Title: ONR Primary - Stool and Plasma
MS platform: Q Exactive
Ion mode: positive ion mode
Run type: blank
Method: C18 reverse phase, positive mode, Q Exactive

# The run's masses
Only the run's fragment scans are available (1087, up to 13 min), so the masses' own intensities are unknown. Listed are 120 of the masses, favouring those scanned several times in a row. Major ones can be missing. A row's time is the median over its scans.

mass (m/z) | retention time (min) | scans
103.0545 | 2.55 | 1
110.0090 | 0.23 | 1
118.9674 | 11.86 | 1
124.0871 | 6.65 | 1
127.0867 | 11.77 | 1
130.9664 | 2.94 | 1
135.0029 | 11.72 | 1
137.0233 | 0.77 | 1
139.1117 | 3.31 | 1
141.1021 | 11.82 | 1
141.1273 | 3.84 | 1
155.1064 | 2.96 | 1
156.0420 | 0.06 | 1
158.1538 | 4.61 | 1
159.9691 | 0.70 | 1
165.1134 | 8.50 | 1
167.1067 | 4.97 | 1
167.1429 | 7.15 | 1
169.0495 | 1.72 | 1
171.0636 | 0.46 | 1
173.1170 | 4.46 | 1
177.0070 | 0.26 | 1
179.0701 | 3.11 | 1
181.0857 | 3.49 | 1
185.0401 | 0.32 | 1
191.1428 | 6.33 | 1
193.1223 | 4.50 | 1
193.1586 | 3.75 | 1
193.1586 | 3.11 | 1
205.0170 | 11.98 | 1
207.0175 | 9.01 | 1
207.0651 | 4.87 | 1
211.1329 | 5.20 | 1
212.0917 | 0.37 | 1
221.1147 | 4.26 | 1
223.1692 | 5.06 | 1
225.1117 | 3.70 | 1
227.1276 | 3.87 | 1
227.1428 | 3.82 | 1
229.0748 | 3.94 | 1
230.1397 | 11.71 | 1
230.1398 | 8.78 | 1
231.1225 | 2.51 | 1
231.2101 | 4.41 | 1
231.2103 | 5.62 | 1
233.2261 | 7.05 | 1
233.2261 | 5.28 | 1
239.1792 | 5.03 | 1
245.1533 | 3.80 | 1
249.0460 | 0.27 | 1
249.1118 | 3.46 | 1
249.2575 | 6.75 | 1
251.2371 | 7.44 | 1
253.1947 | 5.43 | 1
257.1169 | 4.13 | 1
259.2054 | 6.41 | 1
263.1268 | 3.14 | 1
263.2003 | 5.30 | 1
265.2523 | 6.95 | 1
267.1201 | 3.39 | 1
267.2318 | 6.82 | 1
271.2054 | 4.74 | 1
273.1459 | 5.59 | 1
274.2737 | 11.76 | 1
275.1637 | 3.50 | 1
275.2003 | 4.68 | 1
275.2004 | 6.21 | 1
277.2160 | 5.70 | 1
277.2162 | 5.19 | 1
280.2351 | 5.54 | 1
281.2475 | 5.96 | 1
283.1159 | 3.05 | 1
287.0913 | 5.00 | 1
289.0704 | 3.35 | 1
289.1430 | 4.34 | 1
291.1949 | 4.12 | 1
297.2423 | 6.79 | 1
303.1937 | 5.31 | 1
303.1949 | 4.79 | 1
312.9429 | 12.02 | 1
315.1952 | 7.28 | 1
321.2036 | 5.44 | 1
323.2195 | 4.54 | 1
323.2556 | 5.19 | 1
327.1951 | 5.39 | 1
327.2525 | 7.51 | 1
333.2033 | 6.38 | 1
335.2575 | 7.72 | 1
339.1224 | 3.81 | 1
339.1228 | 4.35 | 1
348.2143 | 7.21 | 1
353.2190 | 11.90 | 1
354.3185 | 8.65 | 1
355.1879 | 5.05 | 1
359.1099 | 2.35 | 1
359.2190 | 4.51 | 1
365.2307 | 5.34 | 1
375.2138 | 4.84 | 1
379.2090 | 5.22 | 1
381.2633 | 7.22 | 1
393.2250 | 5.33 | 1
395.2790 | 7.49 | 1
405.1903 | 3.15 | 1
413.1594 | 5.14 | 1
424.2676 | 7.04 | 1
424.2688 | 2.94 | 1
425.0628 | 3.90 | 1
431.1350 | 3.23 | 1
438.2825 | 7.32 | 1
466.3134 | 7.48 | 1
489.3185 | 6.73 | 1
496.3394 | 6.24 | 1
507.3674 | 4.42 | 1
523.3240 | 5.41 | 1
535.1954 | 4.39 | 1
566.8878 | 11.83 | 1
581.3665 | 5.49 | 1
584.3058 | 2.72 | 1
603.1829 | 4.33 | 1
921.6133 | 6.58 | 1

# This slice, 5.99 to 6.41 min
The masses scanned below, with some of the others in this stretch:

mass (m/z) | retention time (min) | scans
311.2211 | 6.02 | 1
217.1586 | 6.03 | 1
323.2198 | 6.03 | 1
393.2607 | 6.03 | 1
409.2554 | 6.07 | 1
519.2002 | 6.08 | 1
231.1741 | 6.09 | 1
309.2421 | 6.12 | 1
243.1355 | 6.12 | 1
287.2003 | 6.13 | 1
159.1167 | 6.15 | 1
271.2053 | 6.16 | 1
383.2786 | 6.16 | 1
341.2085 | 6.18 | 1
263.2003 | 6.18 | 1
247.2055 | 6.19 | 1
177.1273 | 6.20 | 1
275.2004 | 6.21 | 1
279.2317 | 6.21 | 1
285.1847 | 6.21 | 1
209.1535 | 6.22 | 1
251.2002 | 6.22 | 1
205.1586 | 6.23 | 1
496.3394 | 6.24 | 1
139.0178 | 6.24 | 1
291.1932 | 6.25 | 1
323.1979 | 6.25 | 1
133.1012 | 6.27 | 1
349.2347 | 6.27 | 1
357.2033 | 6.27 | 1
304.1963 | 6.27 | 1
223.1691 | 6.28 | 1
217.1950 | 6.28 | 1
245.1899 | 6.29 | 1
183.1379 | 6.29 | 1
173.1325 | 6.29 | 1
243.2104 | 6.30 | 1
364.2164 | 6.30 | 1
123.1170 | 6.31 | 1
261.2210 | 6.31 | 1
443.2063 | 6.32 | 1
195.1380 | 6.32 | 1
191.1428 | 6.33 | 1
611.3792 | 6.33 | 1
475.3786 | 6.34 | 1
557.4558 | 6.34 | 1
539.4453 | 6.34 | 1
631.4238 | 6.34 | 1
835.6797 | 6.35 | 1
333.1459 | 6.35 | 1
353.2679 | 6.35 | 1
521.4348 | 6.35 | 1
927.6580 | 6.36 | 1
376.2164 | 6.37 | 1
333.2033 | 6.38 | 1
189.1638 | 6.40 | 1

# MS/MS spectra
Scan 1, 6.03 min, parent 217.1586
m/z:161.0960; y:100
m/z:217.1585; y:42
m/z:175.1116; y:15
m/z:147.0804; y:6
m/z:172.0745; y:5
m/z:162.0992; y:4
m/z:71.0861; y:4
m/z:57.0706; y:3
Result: Ion formula C15H21O+; adduct and structure open.
Peak formulas, by exact mass: 147.0804 C10H11O+ (C5H10 lost); 161.0960 C11H13O+ (C4H8 lost); 175.1116 C12H15O+ (C3H6 lost); 217.1585 C15H21O+ (precursor)

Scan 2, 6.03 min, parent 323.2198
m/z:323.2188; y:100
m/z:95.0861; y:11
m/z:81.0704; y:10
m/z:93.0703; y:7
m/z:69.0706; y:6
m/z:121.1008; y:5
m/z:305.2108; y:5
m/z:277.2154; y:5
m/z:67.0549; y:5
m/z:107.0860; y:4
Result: Mass differences fit H2O to 305.2108, CH2O2 to 277.2154. Small ions: 107.0860 C8H11+, 95.0861 C7H11+, 93.0703 C7H9+, 81.0704 C6H9+. No confident formula. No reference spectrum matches.

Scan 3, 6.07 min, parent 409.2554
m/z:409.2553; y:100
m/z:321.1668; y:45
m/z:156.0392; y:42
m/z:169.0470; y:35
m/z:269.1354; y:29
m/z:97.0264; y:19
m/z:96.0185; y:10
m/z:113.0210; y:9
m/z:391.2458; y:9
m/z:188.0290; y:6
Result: Likely formula C21H38O6 ([M+Na]+, ion C21H38NaO6+).
Peak formulas, by exact mass: 97.0264 C3H6NaO2+; 113.0210 C3H6NaO3+; 169.0470 C6H10NaO4+; 391.2458 C21H36NaO5+ (H2O lost); 409.2553 C21H38NaO6+ (precursor)

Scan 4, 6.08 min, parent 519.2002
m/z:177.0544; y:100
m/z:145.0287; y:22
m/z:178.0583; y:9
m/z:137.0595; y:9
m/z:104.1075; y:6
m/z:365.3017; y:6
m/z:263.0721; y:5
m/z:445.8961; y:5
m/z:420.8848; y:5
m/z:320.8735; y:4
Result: Best ion formula, uncertain: C30H31O8+.
Peak formulas, by exact mass: 137.0595 C8H9O2+; 145.0287 C9H5O2+; 177.0544 C10H9O3+

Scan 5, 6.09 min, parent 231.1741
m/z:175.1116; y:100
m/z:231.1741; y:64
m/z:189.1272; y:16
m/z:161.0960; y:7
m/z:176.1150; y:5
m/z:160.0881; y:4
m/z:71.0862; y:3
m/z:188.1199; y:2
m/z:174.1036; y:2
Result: Ion formula C16H23O+; adduct and structure open.
Peak formulas, by exact mass: 161.0960 C11H13O+ (C5H10 lost); 175.1116 C12H15O+ (C4H8 lost); 189.1272 C13H17O+ (C3H6 lost); 231.1741 C16H23O+ (precursor)

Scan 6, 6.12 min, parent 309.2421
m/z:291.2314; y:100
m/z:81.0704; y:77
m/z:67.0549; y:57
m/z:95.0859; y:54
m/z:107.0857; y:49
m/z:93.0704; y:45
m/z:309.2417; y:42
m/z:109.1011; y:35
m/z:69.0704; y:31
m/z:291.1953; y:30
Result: Ion formula C19H33O3+; adduct and structure open.
Peak formulas, by exact mass: 67.0549 C5H7+; 69.0704 C5H9+; 81.0704 C6H9+; 93.0704 C7H9+; 95.0859 C7H11+; 107.0857 C8H11+; 109.1011 C8H13+; 309.2417 C19H33O3+ (precursor)

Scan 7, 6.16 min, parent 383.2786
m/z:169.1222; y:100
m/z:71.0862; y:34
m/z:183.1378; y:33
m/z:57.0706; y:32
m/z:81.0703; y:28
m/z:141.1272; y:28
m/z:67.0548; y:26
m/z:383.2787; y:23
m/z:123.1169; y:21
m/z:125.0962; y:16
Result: Best ion formula, uncertain: C22H39O5+.
Peak formulas, by exact mass: 57.0706 C4H9+; 67.0548 C5H7+; 71.0862 C5H11+; 81.0703 C6H9+; 123.1169 C9H15+; 125.0962 C8H13O+; 141.1272 C9H17O+; 169.1222 C10H17O2+; 183.1378 C11H19O2+; 383.2787 C22H39O5+ (precursor)

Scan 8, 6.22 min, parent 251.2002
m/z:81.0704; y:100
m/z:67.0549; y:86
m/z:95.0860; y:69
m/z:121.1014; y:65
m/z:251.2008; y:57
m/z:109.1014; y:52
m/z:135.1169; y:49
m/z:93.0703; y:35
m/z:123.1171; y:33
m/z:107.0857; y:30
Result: Ion formula C16H27O2+; adduct and structure open. Class: Fatty Acyls.
Peak formulas, by exact mass: 67.0549 C5H7+; 81.0704 C6H9+; 93.0703 C7H9+; 95.0860 C7H11+; 107.0857 C8H11+; 109.1014 C8H13+; 121.1014 C9H13+; 123.1171 C9H15+; 135.1169 C10H15+; 251.2008 C16H27O2+ (precursor)

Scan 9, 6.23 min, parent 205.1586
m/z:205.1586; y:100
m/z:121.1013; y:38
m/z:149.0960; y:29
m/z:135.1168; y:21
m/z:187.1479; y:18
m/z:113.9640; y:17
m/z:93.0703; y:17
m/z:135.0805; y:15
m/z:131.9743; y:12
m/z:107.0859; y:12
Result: Ion formula C14H21O+; adduct and structure open.
Peak formulas, by exact mass: 93.0703 C7H9+; 107.0859 C8H11+ (C6H10O lost); 121.1013 C9H13+ (C5H8O lost); 135.0805 C9H11O+ (C5H10 lost); 135.1168 C10H15+ (C4H6O lost); 149.0960 C10H13O+ (C4H8 lost); 187.1479 C14H19+ (H2O lost); 205.1586 C14H21O+ (precursor)

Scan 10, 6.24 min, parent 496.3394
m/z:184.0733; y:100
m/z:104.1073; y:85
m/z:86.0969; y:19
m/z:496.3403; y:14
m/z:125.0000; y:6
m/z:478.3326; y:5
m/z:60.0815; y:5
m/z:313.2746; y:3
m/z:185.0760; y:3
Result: Level 3: LPC 16:0 | C24H50NO7P | [M+H]+.
Peak formulas, by exact mass: 60.0815 C3H10N+; 86.0969 C5H12N+; 104.1073 C5H14NO+; 125.0000 C2H6O4P+; 184.0733 C5H15NO4P+; 496.3403 C24H51NO7P+ (precursor)

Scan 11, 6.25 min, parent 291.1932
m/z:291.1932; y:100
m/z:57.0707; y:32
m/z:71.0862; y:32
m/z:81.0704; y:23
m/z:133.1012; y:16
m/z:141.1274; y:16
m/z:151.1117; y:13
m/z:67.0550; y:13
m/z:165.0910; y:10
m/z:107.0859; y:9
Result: Ion formula C16H28NaO3+; adduct and structure open. Another ion of the same compound would help confirm this.
Peak formulas, by exact mass: 57.0707 C4H9+; 67.0550 C5H7+; 71.0862 C5H11+; 81.0704 C6H9+; 107.0859 C8H11+; 133.1012 C10H13+; 141.1274 C9H17O+; 151.1117 C10H15O+; 165.0910 C10H13O2+; 291.1932 C16H28NaO3+ (precursor)

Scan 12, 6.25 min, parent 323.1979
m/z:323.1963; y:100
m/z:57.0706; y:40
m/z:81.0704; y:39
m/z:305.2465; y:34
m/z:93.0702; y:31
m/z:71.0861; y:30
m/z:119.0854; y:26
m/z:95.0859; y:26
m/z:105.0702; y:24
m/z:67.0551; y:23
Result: Small ions: 119.0854 C9H11+, 105.0702 C8H9+, 95.0859 C7H11+, 93.0702 C7H9+, 81.0704 C6H9+, 71.0861 C5H11+. No confident formula. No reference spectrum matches.

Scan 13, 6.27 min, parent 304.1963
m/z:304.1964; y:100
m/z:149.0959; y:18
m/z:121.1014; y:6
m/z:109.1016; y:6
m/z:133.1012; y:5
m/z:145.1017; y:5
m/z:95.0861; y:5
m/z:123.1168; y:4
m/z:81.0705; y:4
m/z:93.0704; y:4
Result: Small ions: 109.1016 C8H13+, 95.0861 C7H11+, 93.0704 C7H9+, 81.0705 C6H9+. No confident formula. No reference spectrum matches.

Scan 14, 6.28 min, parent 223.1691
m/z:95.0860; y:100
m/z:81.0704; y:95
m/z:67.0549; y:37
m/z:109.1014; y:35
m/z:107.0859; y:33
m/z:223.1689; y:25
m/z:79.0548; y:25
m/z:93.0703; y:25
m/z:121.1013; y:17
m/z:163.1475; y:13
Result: Ion formula C14H23O2+; adduct and structure open.
Peak formulas, by exact mass: 67.0549 C5H7+; 79.0548 C6H7+; 81.0704 C6H9+; 93.0703 C7H9+; 95.0860 C7H11+; 107.0859 C8H11+; 109.1014 C8H13+; 121.1013 C9H13+; 163.1475 C12H19+ (C2H4O2 lost); 223.1689 C14H23O2+ (precursor)

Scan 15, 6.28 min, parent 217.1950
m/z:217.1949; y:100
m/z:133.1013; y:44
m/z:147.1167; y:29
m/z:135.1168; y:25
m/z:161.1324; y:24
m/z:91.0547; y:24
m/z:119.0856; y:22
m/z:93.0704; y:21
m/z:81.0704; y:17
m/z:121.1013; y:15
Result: Ion formula C16H25+; adduct and structure open.
Peak formulas, by exact mass: 81.0704 C6H9+; 91.0547 C7H7+; 93.0704 C7H9+; 119.0856 C9H11+ (C7H14 lost); 121.1013 C9H13+ (C7H12 lost); 133.1013 C10H13+ (C6H12 lost); 135.1168 C10H15+ (C6H10 lost); 147.1167 C11H15+ (C5H10 lost); 161.1324 C12H17+ (C4H8 lost); 217.1949 C16H25+ (precursor)

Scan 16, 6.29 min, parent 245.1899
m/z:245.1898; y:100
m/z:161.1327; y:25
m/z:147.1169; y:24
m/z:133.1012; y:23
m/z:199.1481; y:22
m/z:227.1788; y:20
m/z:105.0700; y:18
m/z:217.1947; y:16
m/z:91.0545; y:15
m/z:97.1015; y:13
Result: Ion formula C17H25O+; adduct and structure open.
Peak formulas, by exact mass: 91.0545 C7H7+; 97.1015 C7H13+; 105.0700 C8H9+; 133.1012 C10H13+; 147.1169 C11H15+ (C6H10O lost); 161.1327 C12H17+ (C5H8O lost); 199.1481 C15H19+ (C2H6O lost); 217.1947 C16H25+ (CO lost); 245.1898 C17H25O+ (precursor)

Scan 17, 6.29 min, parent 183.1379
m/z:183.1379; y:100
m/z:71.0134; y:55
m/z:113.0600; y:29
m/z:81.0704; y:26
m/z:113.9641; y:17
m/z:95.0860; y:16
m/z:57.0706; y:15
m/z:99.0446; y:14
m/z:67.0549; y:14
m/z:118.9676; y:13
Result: Likely formula C11H18O2 ([M+H]+, ion C11H19O2+).
Peak formulas, by exact mass: 57.0706 C4H9+; 67.0549 C5H7+; 71.0134 C3H3O2+; 81.0704 C6H9+; 95.0860 C7H11+ (C4H8O2 lost); 99.0446 C5H7O2+ (C6H12 lost); 113.0600 C6H9O2+ (C5H10 lost); 183.1379 C11H19O2+ (precursor)
Structure candidates for C11H18O2 [M+H]+, most likely first: 2-hexyl-2,3-dihydropyran-4-one, CCCCCCC1CC(=O)C=CO1: 0.18; 4-hexyl-3-hydroxycyclopent-2-en-1-one, CCCCCCC1CC(=O)C=C1O: 0.04; 3-methyl-2-pentyl-2,3-dihydropyran-4-one, CCCCCC1OC=CC(=O)C1C: 0.04; 2-methyl-2-pentyl-3H-pyran-4-one, CCCCCC1(C)CC(=O)C=CO1: 0.04; none of these: 0.70

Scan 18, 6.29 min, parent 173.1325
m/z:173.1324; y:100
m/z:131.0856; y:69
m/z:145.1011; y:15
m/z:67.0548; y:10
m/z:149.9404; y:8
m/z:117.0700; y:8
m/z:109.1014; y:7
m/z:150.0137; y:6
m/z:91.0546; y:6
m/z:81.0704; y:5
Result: Ion formula C13H17+; adduct and structure open.
Peak formulas, by exact mass: 67.0548 C5H7+; 81.0704 C6H9+ (C7H8 lost); 91.0546 C7H7+ (C6H10 lost); 109.1014 C8H13+ (C5H4 lost); 117.0700 C9H9+ (C4H8 lost); 131.0856 C10H11+ (C3H6 lost); 145.1011 C11H13+ (C2H4 lost); 173.1324 C13H17+ (precursor)

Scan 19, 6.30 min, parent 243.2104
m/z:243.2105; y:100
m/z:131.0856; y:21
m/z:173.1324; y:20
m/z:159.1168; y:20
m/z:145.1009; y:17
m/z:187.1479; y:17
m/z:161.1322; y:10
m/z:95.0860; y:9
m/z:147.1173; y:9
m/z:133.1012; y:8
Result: Ion formula C18H27+; adduct and structure open.
Peak formulas, by exact mass: 95.0860 C7H11+; 131.0856 C10H11+; 133.1012 C10H13+; 145.1009 C11H13+ (C7H14 lost); 147.1173 C11H15+ (C7H12 lost); 159.1168 C12H15+ (C6H12 lost); 161.1322 C12H17+ (C6H10 lost); 173.1324 C13H17+ (C5H10 lost); 187.1479 C14H19+ (C4H8 lost); 243.2105 C18H27+ (precursor)
Structure candidates for C18H28O [M+H-H2O]+, most likely first: CCC=CCC=CCC=CC=CC(O)CC=CCC (in silico): 0.04; CCC=CCC=CC=CC(O)CC=CCC=CCC (in silico): 0.03; CCC=CCC=CCC=CCC=CC=CC(O)CC (in silico): 0.03; none of these: 0.90

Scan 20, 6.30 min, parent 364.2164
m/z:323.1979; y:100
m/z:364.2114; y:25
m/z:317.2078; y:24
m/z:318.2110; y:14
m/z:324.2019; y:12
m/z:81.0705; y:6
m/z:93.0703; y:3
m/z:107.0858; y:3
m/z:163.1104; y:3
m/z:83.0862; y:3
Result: Mass differences fit CH2O2 to 318.2110. Small ions: 81.0705 C6H9+. No confident formula. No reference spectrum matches.

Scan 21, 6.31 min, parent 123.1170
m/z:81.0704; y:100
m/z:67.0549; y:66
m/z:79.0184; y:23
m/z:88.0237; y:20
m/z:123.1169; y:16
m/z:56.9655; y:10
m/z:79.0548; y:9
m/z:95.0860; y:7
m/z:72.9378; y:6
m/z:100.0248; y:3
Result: Ion formula C9H15+; adduct and structure open.
Peak formulas, by exact mass: 67.0549 C5H7+ (C4H8 lost); 79.0548 C6H7+ (C3H8 lost); 81.0704 C6H9+ (C3H6 lost); 95.0860 C7H11+ (C2H4 lost); 123.1169 C9H15+ (precursor)

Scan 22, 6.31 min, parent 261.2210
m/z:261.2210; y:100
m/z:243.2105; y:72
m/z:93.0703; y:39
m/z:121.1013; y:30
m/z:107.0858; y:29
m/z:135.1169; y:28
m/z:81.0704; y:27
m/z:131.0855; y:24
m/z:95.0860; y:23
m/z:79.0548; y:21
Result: Ion formula C18H29O+; adduct and structure open. Class: Fatty Acyls. Possibly formed in the source.
Peak formulas, by exact mass: 79.0548 C6H7+; 81.0704 C6H9+; 93.0703 C7H9+; 95.0860 C7H11+; 107.0858 C8H11+; 121.1013 C9H13+; 131.0855 C10H11+; 135.1169 C10H15+; 243.2105 C18H27+ (H2O lost); 261.2210 C18H29O+ (precursor)

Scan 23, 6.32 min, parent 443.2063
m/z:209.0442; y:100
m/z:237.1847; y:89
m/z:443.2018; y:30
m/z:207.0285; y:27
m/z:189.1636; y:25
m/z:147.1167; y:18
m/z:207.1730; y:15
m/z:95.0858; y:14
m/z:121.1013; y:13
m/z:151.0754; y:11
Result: Small ions: 147.1167 C11H15+, 121.1013 C9H13+, 95.0858 C7H11+. No confident formula. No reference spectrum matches.

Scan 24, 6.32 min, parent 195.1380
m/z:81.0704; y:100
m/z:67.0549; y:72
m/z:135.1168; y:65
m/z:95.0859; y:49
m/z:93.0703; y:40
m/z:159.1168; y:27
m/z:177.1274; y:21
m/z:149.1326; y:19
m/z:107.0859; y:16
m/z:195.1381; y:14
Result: Ion formula C12H19O2+; adduct and structure open.
Peak formulas, by exact mass: 67.0549 C5H7+; 81.0704 C6H9+; 93.0703 C7H9+; 95.0859 C7H11+; 107.0859 C8H11+ (C4H8O2 lost); 135.1168 C10H15+ (C2H4O2 lost); 149.1326 C11H17+ (CH2O2 lost); 159.1168 C12H15+ (2 H2O lost); 177.1274 C12H17O+ (H2O lost); 195.1381 C12H19O2+ (precursor)

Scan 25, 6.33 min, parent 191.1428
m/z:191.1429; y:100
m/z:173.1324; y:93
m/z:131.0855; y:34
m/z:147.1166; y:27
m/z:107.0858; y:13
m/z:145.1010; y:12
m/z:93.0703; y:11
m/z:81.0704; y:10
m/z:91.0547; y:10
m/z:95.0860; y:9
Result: Ion formula C13H19O+; adduct and structure open.
Peak formulas, by exact mass: 81.0704 C6H9+; 91.0547 C7H7+; 93.0703 C7H9+ (C6H10O lost); 95.0860 C7H11+ (C6H8O lost); 107.0858 C8H11+ (C5H8O lost); 131.0855 C10H11+ (C3H8O lost); 145.1010 C11H13+ (C2H6O lost); 147.1166 C11H15+ (C2H4O lost); 173.1324 C13H17+ (H2O lost); 191.1429 C13H19O+ (precursor)

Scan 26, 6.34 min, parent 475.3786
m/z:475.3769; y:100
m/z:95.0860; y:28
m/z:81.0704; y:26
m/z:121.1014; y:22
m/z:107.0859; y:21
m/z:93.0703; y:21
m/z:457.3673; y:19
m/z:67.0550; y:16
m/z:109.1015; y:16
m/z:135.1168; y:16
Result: Ion formula C30H51O4+; adduct and structure open.
Peak formulas, by exact mass: 67.0550 C5H7+; 81.0704 C6H9+; 93.0703 C7H9+; 95.0860 C7H11+; 107.0859 C8H11+; 109.1015 C8H13+; 121.1014 C9H13+; 135.1168 C10H15+; 457.3673 C30H49O3+ (H2O lost); 475.3769 C30H51O4+ (precursor)

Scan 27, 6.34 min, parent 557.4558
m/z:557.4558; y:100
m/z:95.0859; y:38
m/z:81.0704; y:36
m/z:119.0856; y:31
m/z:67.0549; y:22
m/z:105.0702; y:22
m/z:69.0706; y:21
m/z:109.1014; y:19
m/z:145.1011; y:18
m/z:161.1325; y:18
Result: Ion formula C36H61O4+; adduct and structure open. Class: Fatty Acyls.
Peak formulas, by exact mass: 67.0549 C5H7+; 69.0706 C5H9+; 81.0704 C6H9+; 95.0859 C7H11+; 105.0702 C8H9+; 109.1014 C8H13+; 119.0856 C9H11+; 145.1011 C11H13+; 161.1325 C12H17+; 557.4558 C36H61O4+ (precursor)

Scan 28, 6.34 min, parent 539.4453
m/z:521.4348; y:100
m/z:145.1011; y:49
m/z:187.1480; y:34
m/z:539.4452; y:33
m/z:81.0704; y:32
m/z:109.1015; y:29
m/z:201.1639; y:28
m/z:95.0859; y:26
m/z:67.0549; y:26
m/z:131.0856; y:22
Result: Best ion formula, uncertain: C36H59O3+.
Peak formulas, by exact mass: 67.0549 C5H7+; 81.0704 C6H9+; 95.0859 C7H11+; 109.1015 C8H13+; 131.0856 C10H11+; 145.1011 C11H13+; 187.1480 C14H19+; 201.1639 C15H21+; 539.4452 C36H59O3+ (precursor)

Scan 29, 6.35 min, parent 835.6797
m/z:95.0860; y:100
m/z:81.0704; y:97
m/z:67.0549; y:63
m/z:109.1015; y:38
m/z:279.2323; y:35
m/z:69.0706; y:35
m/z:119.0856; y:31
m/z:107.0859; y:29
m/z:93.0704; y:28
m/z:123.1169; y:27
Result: Small ions: 123.1169 C9H15+, 119.0856 C9H11+, 109.1015 C8H13+, 107.0859 C8H11+, 95.0860 C7H11+, 93.0704 C7H9+, 81.0704 C6H9+. No confident formula. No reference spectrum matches.

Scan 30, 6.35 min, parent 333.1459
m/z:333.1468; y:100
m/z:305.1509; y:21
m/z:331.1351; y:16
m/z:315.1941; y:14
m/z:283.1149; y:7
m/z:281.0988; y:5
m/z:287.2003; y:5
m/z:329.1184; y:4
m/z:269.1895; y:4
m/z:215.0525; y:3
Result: Best ion formula, uncertain: C20H22NaO3+. Another ion of the same compound would help confirm this.

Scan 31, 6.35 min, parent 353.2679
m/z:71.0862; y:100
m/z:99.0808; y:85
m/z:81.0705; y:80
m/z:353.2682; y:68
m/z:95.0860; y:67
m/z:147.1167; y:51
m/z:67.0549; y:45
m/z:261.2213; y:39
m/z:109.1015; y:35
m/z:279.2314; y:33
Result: Ion formula C21H37O4+; adduct and structure open.
Peak formulas, by exact mass: 67.0549 C5H7+; 71.0862 C5H11+; 81.0705 C6H9+; 95.0860 C7H11+; 99.0808 C6H11O+; 109.1015 C8H13+; 147.1167 C11H15+; 261.2213 C18H29O+ (C3H8O3 lost); 353.2682 C21H37O4+ (precursor)

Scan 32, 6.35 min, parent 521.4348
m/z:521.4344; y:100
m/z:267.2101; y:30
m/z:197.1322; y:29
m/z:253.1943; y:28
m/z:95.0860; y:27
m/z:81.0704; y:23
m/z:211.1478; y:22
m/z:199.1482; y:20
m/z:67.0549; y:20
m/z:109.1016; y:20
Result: Best ion formula, uncertain: C36H57O2+. Another ion of the same compound would help confirm this.
Peak formulas, by exact mass: 67.0549 C5H7+; 81.0704 C6H9+; 95.0860 C7H11+; 109.1016 C8H13+; 197.1322 C15H17+; 199.1482 C15H19+; 211.1478 C16H19+; 521.4344 C36H57O2+ (precursor)

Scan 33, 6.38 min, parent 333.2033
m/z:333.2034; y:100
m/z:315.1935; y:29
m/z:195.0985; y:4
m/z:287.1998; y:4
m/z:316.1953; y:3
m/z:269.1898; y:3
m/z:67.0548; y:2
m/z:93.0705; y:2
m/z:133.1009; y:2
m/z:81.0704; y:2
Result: Best ion formula, uncertain: C18H30NaO4+.
Peak formulas, by exact mass: 67.0548 C5H7+; 81.0704 C6H9+; 93.0705 C7H9+; 133.1009 C10H13+; 315.1935 C18H28NaO3+ (H2O lost); 333.2034 C18H30NaO4+ (precursor)

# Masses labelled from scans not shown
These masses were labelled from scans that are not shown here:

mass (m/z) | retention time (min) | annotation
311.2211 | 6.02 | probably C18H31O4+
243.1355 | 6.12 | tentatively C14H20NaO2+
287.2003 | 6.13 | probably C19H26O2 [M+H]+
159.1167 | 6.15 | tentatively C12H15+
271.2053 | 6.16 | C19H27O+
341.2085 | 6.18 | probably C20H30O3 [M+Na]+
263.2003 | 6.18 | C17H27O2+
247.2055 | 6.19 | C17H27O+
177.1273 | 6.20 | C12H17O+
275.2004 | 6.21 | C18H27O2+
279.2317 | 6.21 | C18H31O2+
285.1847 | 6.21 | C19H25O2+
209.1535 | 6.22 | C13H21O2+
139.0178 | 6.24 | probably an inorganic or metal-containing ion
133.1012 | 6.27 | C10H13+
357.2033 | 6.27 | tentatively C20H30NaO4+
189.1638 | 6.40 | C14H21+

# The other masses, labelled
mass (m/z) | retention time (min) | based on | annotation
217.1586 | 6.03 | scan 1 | C15H21O+
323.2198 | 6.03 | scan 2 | unlabelled
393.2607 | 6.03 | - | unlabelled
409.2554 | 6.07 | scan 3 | probably C21H38O6 [M+Na]+
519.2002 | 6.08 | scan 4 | tentatively C30H31O8+
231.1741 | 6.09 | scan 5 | C16H23O+
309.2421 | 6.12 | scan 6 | C19H33O3+
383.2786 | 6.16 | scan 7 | tentatively C22H39O5+
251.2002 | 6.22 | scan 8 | C16H27O2+
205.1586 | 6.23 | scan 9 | C14H21O+
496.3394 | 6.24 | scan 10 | LPC 16:0, C24H50NO7P [M+H]+
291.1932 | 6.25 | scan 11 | probably C16H28NaO3+
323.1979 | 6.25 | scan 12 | unlabelled
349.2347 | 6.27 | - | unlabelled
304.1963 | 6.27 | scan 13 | unlabelled
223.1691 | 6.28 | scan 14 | C14H23O2+
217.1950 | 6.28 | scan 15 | C16H25+
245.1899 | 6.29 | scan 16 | C17H25O+
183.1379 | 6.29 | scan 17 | probably C11H18O2 [M+H]+
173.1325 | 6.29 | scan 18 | C13H17+
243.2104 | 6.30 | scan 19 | C18H27+
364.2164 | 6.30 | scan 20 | unlabelled
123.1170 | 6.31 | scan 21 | C9H15+
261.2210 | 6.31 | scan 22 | C18H29O+
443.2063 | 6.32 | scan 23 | unlabelled
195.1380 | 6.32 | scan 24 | C12H19O2+
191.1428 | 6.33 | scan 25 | C13H19O+
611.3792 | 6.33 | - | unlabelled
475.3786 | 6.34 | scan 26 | C30H51O4+
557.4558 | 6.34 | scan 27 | C36H61O4+
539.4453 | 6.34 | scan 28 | tentatively C36H59O3+
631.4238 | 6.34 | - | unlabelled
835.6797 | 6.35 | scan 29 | unlabelled
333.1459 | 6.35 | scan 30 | tentatively C20H22NaO3+
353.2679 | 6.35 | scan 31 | C21H37O4+
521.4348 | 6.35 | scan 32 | tentatively C36H57O2+
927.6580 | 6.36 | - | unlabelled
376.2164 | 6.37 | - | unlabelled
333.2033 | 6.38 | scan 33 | tentatively C18H30NaO4+